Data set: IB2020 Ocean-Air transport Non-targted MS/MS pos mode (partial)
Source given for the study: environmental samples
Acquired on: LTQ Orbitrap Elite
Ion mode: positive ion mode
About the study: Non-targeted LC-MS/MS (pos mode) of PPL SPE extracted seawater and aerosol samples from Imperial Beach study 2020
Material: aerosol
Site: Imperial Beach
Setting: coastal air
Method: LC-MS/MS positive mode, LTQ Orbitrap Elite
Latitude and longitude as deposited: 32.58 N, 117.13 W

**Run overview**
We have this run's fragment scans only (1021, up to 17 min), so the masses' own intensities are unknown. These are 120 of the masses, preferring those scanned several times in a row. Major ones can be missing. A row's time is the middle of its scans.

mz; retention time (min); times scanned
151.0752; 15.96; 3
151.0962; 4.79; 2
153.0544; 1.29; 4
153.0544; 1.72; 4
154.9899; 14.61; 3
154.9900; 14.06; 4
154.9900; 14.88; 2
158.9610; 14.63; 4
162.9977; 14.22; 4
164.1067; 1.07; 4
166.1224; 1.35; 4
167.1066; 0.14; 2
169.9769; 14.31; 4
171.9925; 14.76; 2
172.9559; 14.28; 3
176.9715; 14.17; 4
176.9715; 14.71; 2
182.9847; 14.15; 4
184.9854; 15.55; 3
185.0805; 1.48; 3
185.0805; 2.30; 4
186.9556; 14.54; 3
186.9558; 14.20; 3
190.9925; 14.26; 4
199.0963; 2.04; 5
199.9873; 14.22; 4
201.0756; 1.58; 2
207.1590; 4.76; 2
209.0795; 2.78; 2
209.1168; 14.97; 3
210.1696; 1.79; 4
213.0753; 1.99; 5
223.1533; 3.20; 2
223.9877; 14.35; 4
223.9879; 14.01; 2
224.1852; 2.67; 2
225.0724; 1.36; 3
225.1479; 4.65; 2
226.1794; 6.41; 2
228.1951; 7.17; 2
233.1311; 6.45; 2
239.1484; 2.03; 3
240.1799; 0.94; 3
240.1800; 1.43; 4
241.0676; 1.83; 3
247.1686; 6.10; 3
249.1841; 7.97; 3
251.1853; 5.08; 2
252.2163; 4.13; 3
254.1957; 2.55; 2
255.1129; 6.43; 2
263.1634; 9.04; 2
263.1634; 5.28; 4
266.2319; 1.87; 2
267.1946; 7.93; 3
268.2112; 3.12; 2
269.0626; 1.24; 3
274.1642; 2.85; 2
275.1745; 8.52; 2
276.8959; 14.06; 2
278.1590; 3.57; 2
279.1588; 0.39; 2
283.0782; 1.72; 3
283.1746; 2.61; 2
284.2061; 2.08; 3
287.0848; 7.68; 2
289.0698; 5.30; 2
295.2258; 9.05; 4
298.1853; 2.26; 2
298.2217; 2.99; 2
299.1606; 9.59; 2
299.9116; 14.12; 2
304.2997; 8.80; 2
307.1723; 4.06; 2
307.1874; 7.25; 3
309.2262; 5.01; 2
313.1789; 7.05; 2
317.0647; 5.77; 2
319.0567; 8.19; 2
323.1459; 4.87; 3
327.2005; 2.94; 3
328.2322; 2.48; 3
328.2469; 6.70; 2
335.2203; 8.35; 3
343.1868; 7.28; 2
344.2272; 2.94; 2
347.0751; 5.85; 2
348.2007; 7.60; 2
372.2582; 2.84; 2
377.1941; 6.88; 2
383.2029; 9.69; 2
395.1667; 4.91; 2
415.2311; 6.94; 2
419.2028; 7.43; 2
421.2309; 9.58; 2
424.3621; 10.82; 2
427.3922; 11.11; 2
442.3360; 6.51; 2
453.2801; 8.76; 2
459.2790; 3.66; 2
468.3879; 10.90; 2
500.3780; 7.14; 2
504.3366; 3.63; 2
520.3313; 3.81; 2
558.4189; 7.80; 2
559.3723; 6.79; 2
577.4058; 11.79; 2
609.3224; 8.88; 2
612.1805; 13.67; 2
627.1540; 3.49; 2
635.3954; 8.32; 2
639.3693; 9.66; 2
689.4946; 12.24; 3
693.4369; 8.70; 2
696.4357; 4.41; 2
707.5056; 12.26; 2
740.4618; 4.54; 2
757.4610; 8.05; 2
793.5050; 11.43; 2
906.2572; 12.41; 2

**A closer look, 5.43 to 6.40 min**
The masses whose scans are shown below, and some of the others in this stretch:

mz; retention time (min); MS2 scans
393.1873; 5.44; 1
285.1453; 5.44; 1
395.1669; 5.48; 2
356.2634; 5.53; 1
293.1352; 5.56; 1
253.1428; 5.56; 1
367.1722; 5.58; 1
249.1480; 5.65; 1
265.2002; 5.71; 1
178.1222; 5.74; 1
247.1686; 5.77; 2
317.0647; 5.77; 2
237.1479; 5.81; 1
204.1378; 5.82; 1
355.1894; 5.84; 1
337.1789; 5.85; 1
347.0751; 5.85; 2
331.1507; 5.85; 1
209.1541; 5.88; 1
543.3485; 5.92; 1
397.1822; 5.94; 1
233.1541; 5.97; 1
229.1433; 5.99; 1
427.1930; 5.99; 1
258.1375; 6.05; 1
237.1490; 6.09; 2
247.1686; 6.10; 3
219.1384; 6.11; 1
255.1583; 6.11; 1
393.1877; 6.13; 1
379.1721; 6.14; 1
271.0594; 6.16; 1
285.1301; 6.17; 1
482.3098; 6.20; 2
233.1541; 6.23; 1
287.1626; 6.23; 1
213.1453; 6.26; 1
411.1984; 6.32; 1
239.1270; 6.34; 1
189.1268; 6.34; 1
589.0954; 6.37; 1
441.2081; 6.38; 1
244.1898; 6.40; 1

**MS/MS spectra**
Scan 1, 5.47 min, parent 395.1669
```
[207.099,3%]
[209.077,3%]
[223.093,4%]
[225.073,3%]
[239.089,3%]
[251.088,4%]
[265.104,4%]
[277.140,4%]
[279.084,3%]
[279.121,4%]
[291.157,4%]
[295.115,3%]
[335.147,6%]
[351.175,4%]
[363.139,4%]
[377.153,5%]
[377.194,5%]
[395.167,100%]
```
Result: Tentative composition C18H28NaO8+.
Peak assignments:
- 395.167 C18H28NaO8+ (precursor)
- 363.139 C17H24NaO7+ loss of CH4O
- 335.147 C18H23O6+
- 295.115 C13H20NaO6+ loss of C5H8O2
- 279.121 C15H19O5+
- 277.140 C14H22NaO4+ loss of C4H6O4
- 265.104 C12H18NaO5+ loss of C6H10O3
- 251.088 C11H16NaO5+ loss of C7H12O3
- 239.089 C10H16NaO5+ loss of C8H12O3
- 225.073 C9H14NaO5+ loss of C9H14O3
- 223.093 C10H16NaO4+ loss of C8H12O4
- 209.077 C9H14NaO4+ loss of C9H14O4

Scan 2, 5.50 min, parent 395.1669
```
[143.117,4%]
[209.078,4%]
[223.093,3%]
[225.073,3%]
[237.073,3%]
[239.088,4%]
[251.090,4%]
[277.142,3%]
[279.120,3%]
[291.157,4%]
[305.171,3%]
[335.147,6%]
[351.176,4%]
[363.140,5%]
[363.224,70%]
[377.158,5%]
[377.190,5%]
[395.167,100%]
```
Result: Tentative composition C18H28NaO8+. A better scan would help confirm this.

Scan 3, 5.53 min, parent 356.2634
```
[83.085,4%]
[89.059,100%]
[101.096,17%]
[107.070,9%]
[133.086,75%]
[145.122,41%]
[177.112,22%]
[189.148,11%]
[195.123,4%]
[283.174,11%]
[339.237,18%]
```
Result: [M+NH4]+ of C16H34O7, probably CCCCOCCOCCOCCOCCOCCOCCO. Class: Organooxygen compounds.
Peak assignments:
- 339.237 C16H35O7+ loss of NH3
- 283.174 C12H27O7+ (*OCCOCCOCCOCCOCCOCCO)
- 195.123 C8H19O5+ (*OCCOCCOCCOCCO)
- 189.148 C10H21O3+ (*CCOCCOCCOCCCC)
- 177.112 C8H17O4+ (*CCOCCOCCOCCO)
- 145.122 C8H17O2+ (*CCOCCOCCCC)
- 133.086 C6H13O3+ (*CCOCCOCCO)
- 107.070 C4H11O3+ (*OCCOCCO)
- 101.096 C6H13O+ (*CCOCCCC)
- 89.059 C4H9O2+ (*CCOCCO)
- 83.085 C6H11+
Structure candidates for C16H34O7 [M+NH4]+, most likely first:
- CCCCOCCOCCOCCOCCOCCOCCO, p=70%
- CC(C)COCCOCCOCCOCCOCCOCCO, p=3%
- other, p=27%

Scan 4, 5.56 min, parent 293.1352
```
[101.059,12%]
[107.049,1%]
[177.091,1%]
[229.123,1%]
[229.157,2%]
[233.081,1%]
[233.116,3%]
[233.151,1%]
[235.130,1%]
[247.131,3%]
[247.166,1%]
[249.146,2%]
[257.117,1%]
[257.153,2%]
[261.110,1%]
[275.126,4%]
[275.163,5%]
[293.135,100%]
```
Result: The ion is C14H22NaO5+. This ion alone may not settle the call.
Peak assignments:
- 293.135 C14H22NaO5+ (precursor)
- 235.130 C12H20NaO3+ loss of C2H2O2
- 233.116 C14H17O3+
- 177.091 C11H13O2+
- 107.049 C7H7O+ loss of C7H15NaO4
- 101.059 C5H9O2+ loss of C9H13NaO3

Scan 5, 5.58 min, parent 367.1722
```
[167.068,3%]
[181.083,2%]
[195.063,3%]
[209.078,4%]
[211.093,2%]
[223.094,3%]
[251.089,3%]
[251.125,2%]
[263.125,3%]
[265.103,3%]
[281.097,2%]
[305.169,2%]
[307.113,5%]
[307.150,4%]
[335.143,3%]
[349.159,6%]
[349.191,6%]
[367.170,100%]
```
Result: Tentative composition C17H28NaO7+. This ion alone may not settle the call.
Peak assignments:
- 367.170 C17H28NaO7+ (precursor)
- 307.150 C15H24NaO5+ loss of C2H4O2
- 307.113 C14H20NaO6+ loss of C3H8O
- 265.103 C12H18NaO5+ loss of C5H10O2
- 263.125 C13H20NaO4+ loss of C4H8O3
- 251.125 C12H20NaO4+ loss of C5H8O3
- 251.089 C11H16NaO5+ loss of C6H12O2
- 223.094 C10H16NaO4+ loss of C7H12O3
- 211.093 C9H16NaO4+ loss of C8H12O3
- 209.078 C9H14NaO4+ loss of C8H14O3
- 181.083 C8H14NaO3+ loss of C9H14O4
- 167.068 C7H12NaO3+

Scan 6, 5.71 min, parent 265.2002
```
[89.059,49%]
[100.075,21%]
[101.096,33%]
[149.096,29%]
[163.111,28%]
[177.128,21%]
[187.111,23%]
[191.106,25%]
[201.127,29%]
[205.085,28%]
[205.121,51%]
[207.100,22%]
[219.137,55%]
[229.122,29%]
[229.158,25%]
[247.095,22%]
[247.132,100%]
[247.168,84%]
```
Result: The ion is C13H29O5+. A better scan would help confirm this.

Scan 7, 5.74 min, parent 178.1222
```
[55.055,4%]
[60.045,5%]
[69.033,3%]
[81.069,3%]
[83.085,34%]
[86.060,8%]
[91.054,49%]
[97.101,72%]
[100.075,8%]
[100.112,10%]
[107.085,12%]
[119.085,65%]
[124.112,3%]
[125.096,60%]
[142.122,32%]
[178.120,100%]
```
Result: Likely formula C11H15NO ([M+H]+, ion C11H16NO+). Class: Benzene and substituted derivatives.
Peak assignments:
- 178.120 C11H16NO+ (precursor)
- 125.096 C8H13O+ loss of C3H3N
- 124.112 C8H14N+ loss of C3H2O
- 119.085 C9H11+ loss of C2H5NO
- 107.085 C8H11+ loss of C3H5NO
- 100.075 C5H10NO+ loss of C6H6
- 97.101 C7H13+ loss of C4H3NO
- 91.054 C7H7+ loss of C4H9NO
- 86.060 C4H8NO+ loss of C7H8
- 83.085 C6H11+ loss of C5H5NO
- 81.069 C6H9+ loss of C5H7NO
- 69.033 C4H5O+ loss of C7H11N
- 60.045 C2H6NO+ loss of C9H10
- 55.055 C4H7+ loss of C7H9NO
Structure candidates for C11H15NO [M+H]+, most likely first:
- CC(=O)NC(C)Cc1ccccc1, p=24%
- other, p=76%

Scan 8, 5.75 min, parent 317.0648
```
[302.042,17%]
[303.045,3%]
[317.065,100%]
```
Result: The ion is C16H13O7+. Class: Flavonoids.
Peak assignments:
- 317.065 C16H13O7+ (precursor)
- 302.042 C15H10O7+•

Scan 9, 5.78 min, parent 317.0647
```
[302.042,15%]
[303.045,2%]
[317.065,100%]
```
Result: The ion is C16H13O7+. Class: Flavonoids.
Peak assignments:
- 317.065 C16H13O7+ (precursor)
- 302.042 C15H10O7+•

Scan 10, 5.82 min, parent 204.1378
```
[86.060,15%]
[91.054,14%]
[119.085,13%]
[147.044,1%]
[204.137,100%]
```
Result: The ion is C13H18NO+.
Peak assignments:
- 204.137 C13H18NO+ (precursor)
- 119.085 C9H11+ loss of C4H7NO
- 91.054 C7H7+ loss of C6H11NO
- 86.060 C4H8NO+ loss of C9H10
Structure candidates for C13H19NO2 [M+H-H2O]+, most likely first:
- 4-(1-phenylpropan-2-ylamino)butanoic acid, CC(Cc1ccccc1)NCCCC(=O)O (in silico), p=11%
- other, p=89%

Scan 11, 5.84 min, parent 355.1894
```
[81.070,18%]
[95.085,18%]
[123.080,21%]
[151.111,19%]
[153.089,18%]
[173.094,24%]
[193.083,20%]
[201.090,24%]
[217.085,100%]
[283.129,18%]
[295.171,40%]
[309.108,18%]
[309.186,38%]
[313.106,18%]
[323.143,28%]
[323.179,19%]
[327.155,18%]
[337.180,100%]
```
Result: The ion is C22H27O4+.

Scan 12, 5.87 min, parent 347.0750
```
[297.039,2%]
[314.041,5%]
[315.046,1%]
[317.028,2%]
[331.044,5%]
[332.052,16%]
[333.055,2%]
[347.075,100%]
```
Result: Likely formula C17H14O8 ([M+H]+, ion C17H15O8+). Class: Flavonoids.
Peak assignments:
- 347.075 C17H15O8+ (precursor)
- 332.052 C16H12O8+•
- 331.044 C16H11O8+ loss of CH4
- 317.028 C15H9O8+ loss of C2H6
- 314.041 C16H10O7+•
- 297.039 C16H9O6+

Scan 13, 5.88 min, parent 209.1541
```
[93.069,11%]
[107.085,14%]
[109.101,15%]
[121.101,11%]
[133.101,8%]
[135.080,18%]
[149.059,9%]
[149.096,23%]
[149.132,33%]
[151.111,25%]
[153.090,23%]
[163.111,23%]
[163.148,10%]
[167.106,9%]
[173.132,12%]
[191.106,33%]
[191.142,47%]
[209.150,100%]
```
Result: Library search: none. No formula scored well. Mass differences fit H2O to 191.142, C2H6O to 163.111, C4H8 to 153.090, C2H4O2 to 149.132. Small ions: 167.106 C10H15O2+, 163.148 C12H19+, 163.111 C11H15O+, 153.090 C9H13O2+, 151.111 C10H15O+, 149.132 C11H17+, 149.096 C10H13O+, 135.080 C9H11O+, 133.101 C10H13+, 121.101 C9H13+, 109.101 C8H13+, 107.085 C8H11+, 93.069 C7H9+.

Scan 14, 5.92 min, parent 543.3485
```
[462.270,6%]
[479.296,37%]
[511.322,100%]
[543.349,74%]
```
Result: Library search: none. No formula scored well. Mass differences fit CH4O to 511.322.

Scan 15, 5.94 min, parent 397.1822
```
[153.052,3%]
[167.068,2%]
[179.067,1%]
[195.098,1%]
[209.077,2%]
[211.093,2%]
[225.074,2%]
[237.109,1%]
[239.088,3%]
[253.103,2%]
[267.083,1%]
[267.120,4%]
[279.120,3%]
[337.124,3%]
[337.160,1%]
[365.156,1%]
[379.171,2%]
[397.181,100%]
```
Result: Tentative composition C18H30NaO8+.
Peak assignments:
- 397.181 C18H30NaO8+ (precursor)
- 379.171 C18H28NaO7+ loss of H2O
- 365.156 C17H26NaO7+ loss of CH4O
- 337.160 C16H26NaO6+ loss of C2H4O2
- 337.124 C15H22NaO7+ loss of C3H8O
- 279.120 C13H20NaO5+ loss of C5H10O3
- 267.120 C12H20NaO5+ loss of C6H10O3
- 267.083 C11H16NaO6+ loss of C7H14O2
- 253.103 C11H18NaO5+ loss of C7H12O3
- 239.088 C10H16NaO5+ loss of C8H14O3
- 237.109 C11H18NaO4+ loss of C7H12O4
- 225.074 C11H13O5+
- 211.093 C9H16NaO4+ loss of C9H14O4
- 209.077 C9H14NaO4+ loss of C9H16O4
- 195.098 C9H16NaO3+
- 179.067 C8H12NaO3+
- 153.052 C6H10NaO3+

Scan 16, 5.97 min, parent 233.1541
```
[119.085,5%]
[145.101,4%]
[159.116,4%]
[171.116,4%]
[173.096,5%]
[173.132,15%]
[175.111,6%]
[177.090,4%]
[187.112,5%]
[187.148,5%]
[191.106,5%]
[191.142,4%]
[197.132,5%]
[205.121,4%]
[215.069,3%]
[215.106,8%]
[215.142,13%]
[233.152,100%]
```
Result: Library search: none. No formula scored well. Mass differences fit H2O to 215.142, C3H6 to 191.106, C2H6O to 187.112, C2H4O2 to 173.132. Small ions: 173.132 C13H17+, 171.116 C13H15+, 159.116 C12H15+, 145.101 C11H13+, 119.085 C9H11+.

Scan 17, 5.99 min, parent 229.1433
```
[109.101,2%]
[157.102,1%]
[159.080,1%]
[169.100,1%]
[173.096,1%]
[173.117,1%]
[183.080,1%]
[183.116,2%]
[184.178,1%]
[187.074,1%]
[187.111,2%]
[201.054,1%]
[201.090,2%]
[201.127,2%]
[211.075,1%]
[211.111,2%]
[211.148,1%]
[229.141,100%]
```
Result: Tentative composition C12H21O4+. A better scan would help confirm this.

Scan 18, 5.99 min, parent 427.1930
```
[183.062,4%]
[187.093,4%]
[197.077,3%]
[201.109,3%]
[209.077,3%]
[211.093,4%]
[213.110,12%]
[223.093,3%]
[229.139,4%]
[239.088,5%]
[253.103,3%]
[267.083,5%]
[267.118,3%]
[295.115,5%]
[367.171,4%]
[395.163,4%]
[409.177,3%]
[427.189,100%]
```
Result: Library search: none. No formula scored well.

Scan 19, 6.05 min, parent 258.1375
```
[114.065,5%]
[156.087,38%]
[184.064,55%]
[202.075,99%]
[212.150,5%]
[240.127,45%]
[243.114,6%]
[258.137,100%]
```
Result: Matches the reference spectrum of Terbutrynesulfoxide. Formula C10H19N5OS, ion [M+H]+, structure CCNc1nc(NC(C)(C)C)nc(S(C)=O)n1.
Peak assignments:
- 258.137 C10H20N5OS+ (precursor)
- 240.127 C10H18N5S+ loss of H2O
- 212.150 C9H18N5O+ loss of CH2S
- 202.075 C6H12N5OS+ (*Nc1nc(NCC)nc(S(C)=O)n1)
- 184.064 C6H10N5S+ loss of C4H10O
- 156.087 C5H10N5O+ loss of C5H10S
- 114.065 C4H8N3O+ loss of C6H12N2S

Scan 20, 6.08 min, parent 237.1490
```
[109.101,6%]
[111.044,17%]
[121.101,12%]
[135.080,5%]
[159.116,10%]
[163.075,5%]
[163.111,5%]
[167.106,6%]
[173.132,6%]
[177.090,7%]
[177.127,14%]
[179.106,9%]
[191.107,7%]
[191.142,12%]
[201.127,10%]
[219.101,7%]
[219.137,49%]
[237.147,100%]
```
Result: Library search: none. No formula scored well. Mass differences fit H2O to 219.137, 2 H2O to 201.127, C2H6O to 191.107, C2H4O2 to 177.127. Small ions: 173.132 C13H17+, 167.106 C10H15O2+, 163.111 C11H15O+, 159.116 C12H15+, 135.080 C9H11O+, 121.101 C9H13+, 111.044 C6H7O2+, 109.101 C8H13+.

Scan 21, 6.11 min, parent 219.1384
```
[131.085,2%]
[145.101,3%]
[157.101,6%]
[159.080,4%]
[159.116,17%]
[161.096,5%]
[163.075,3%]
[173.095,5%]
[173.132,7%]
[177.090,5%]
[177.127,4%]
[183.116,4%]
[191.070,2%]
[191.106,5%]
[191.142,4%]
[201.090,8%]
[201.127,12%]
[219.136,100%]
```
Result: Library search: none. No formula scored well. Mass differences fit H2O to 201.127, CH2O2 to 173.132, C2H6O to 173.095, C2H4O2 to 159.116. Small ions: 173.132 C13H17+, 159.116 C12H15+, 157.101 C12H13+, 145.101 C11H13+, 131.085 C10H11+.

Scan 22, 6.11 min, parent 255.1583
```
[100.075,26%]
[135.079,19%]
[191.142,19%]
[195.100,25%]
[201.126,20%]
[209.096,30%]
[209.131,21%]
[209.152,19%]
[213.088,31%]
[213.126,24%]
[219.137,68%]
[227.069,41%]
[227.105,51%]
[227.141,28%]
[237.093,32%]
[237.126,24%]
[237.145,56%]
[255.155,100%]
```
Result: The ion is C14H23O4+. A better scan would help confirm this.

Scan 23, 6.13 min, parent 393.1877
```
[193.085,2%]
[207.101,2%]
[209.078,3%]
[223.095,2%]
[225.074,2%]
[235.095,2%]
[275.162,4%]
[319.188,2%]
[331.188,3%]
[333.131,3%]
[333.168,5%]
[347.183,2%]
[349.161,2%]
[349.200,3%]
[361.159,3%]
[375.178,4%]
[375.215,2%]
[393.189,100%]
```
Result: Tentative composition C19H30NaO7+.
Peak assignments:
- 393.189 C19H30NaO7+ (precursor)
- 349.161 C17H26NaO6+ loss of C2H4O
- 333.168 C19H25O5+
- 319.188 C17H28NaO4+ loss of C2H2O3
- 235.095 C13H15O4+
- 223.095 C12H15O4+ loss of C7H15NaO3
- 209.078 C9H14NaO4+ loss of C10H16O3
- 207.101 C12H15O3+ loss of C7H15NaO4
- 193.085 C11H13O3+

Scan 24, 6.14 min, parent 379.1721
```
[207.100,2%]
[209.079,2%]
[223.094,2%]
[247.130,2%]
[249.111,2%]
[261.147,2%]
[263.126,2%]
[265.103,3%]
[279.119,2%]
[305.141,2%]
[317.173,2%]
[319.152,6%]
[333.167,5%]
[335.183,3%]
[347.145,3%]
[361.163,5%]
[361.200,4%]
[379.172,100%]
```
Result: Tentative composition C18H28NaO7+.
Peak assignments:
- 379.172 C18H28NaO7+ (precursor)
- 347.145 C17H24NaO6+ loss of CH4O
- 319.152 C18H23O5+
- 279.119 C13H20NaO5+ loss of C5H8O2
- 265.103 C12H18NaO5+ loss of C6H10O2
- 261.147 C16H21O3+
- 249.111 C14H17O4+
- 247.130 C13H20NaO3+ loss of C5H8O4

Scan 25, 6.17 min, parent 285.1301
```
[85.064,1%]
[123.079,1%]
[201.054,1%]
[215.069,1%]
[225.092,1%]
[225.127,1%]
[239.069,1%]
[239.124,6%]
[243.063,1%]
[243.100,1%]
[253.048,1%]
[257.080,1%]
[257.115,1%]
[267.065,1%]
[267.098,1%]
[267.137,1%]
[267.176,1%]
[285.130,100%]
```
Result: Tentative composition C12H22NaO6+.

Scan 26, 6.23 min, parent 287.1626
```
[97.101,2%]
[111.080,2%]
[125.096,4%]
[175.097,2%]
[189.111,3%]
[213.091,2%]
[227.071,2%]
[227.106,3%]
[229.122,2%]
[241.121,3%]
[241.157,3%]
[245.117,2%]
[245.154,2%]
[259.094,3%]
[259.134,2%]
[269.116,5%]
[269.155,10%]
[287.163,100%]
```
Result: Tentative composition C18H23O3+. Possibly formed in the source.

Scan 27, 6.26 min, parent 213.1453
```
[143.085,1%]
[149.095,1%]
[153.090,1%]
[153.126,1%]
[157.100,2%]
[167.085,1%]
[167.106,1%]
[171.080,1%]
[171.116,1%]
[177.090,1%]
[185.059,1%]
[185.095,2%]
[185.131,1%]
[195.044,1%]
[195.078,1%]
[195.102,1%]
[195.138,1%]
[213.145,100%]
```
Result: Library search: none. No formula scored well.

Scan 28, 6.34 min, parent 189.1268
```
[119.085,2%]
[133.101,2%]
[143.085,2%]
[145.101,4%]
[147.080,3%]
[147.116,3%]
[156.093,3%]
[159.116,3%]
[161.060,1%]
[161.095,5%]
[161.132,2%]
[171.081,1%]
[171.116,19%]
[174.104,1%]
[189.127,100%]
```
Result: The ion is C13H17O+.
Peak assignments:
- 189.127 C13H17O+ (precursor)
- 171.116 C13H15+ loss of H2O
- 161.132 C12H17+ loss of CO
- 161.095 C11H13O+ loss of C2H4
- 159.116 C12H15+ loss of CH2O
- 156.093 C12H12+•
- 147.116 C11H15+ loss of C2H2O
- 147.080 C10H11O+ loss of C3H6
- 145.101 C11H13+ loss of C2H4O
- 143.085 C11H11+ loss of C2H6O
- 133.101 C10H13+ loss of C3H4O
- 119.085 C9H11+ loss of C4H6O

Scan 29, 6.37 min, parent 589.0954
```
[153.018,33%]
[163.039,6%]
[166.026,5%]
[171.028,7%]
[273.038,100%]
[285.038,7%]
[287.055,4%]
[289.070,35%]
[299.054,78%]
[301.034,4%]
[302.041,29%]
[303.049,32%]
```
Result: The ion is C30H21O13+.
Peak assignments:
- 303.049 C15H11O7+
- 302.041 C15H10O7+•
- 301.034 C15H9O7+
- 299.054 C16H11O6+
- 289.070 C15H13O6+
- 287.055 C15H11O6+
- 285.038 C15H9O6+
- 273.038 C14H9O6+
- 171.028 C7H7O5+
- 163.039 C9H7O3+
- 153.018 C7H5O4+

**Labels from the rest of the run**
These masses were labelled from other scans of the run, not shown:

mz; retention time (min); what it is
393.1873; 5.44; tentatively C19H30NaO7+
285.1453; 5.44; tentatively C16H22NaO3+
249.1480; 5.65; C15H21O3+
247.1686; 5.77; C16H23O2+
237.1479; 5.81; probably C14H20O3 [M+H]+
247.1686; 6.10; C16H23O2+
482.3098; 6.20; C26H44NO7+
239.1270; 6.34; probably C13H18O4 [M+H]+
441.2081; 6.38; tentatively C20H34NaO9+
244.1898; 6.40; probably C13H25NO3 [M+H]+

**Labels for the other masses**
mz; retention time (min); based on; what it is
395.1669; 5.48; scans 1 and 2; tentatively C18H28NaO8+
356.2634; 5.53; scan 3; likely CCCCOCCOCCOCCOCCOCCOCCO, C16H34O7 [M+NH4]+, usually a lab contaminant
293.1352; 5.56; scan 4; probably C14H22NaO5+
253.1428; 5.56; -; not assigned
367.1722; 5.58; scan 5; tentatively C17H28NaO7+
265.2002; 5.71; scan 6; probably C13H29O5+
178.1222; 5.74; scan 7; probably C11H15NO [M+H]+
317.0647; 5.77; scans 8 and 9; C16H13O7+
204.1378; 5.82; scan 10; C13H18NO+
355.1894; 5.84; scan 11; probably C22H27O4+
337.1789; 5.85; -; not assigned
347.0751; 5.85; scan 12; probably C17H14O8 [M+H]+
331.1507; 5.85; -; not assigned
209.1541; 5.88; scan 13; not assigned
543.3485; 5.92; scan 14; not assigned
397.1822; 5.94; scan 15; tentatively C18H30NaO8+
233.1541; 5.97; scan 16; not assigned
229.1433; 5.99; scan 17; tentatively C12H21O4+
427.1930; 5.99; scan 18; not assigned
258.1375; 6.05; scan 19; putatively Terbutrynesulfoxide, C10H19N5OS [M+H]+
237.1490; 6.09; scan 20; not assigned
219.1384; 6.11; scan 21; not assigned
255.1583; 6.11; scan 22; probably C14H23O4+
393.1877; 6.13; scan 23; tentatively C19H30NaO7+
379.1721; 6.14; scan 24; tentatively C18H28NaO7+
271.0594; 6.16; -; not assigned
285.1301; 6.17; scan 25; tentatively C12H22NaO6+
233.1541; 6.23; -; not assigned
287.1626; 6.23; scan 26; tentatively C18H23O3+
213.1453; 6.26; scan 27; not assigned
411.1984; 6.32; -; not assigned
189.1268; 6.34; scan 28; C13H17O+
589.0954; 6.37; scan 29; C30H21O13+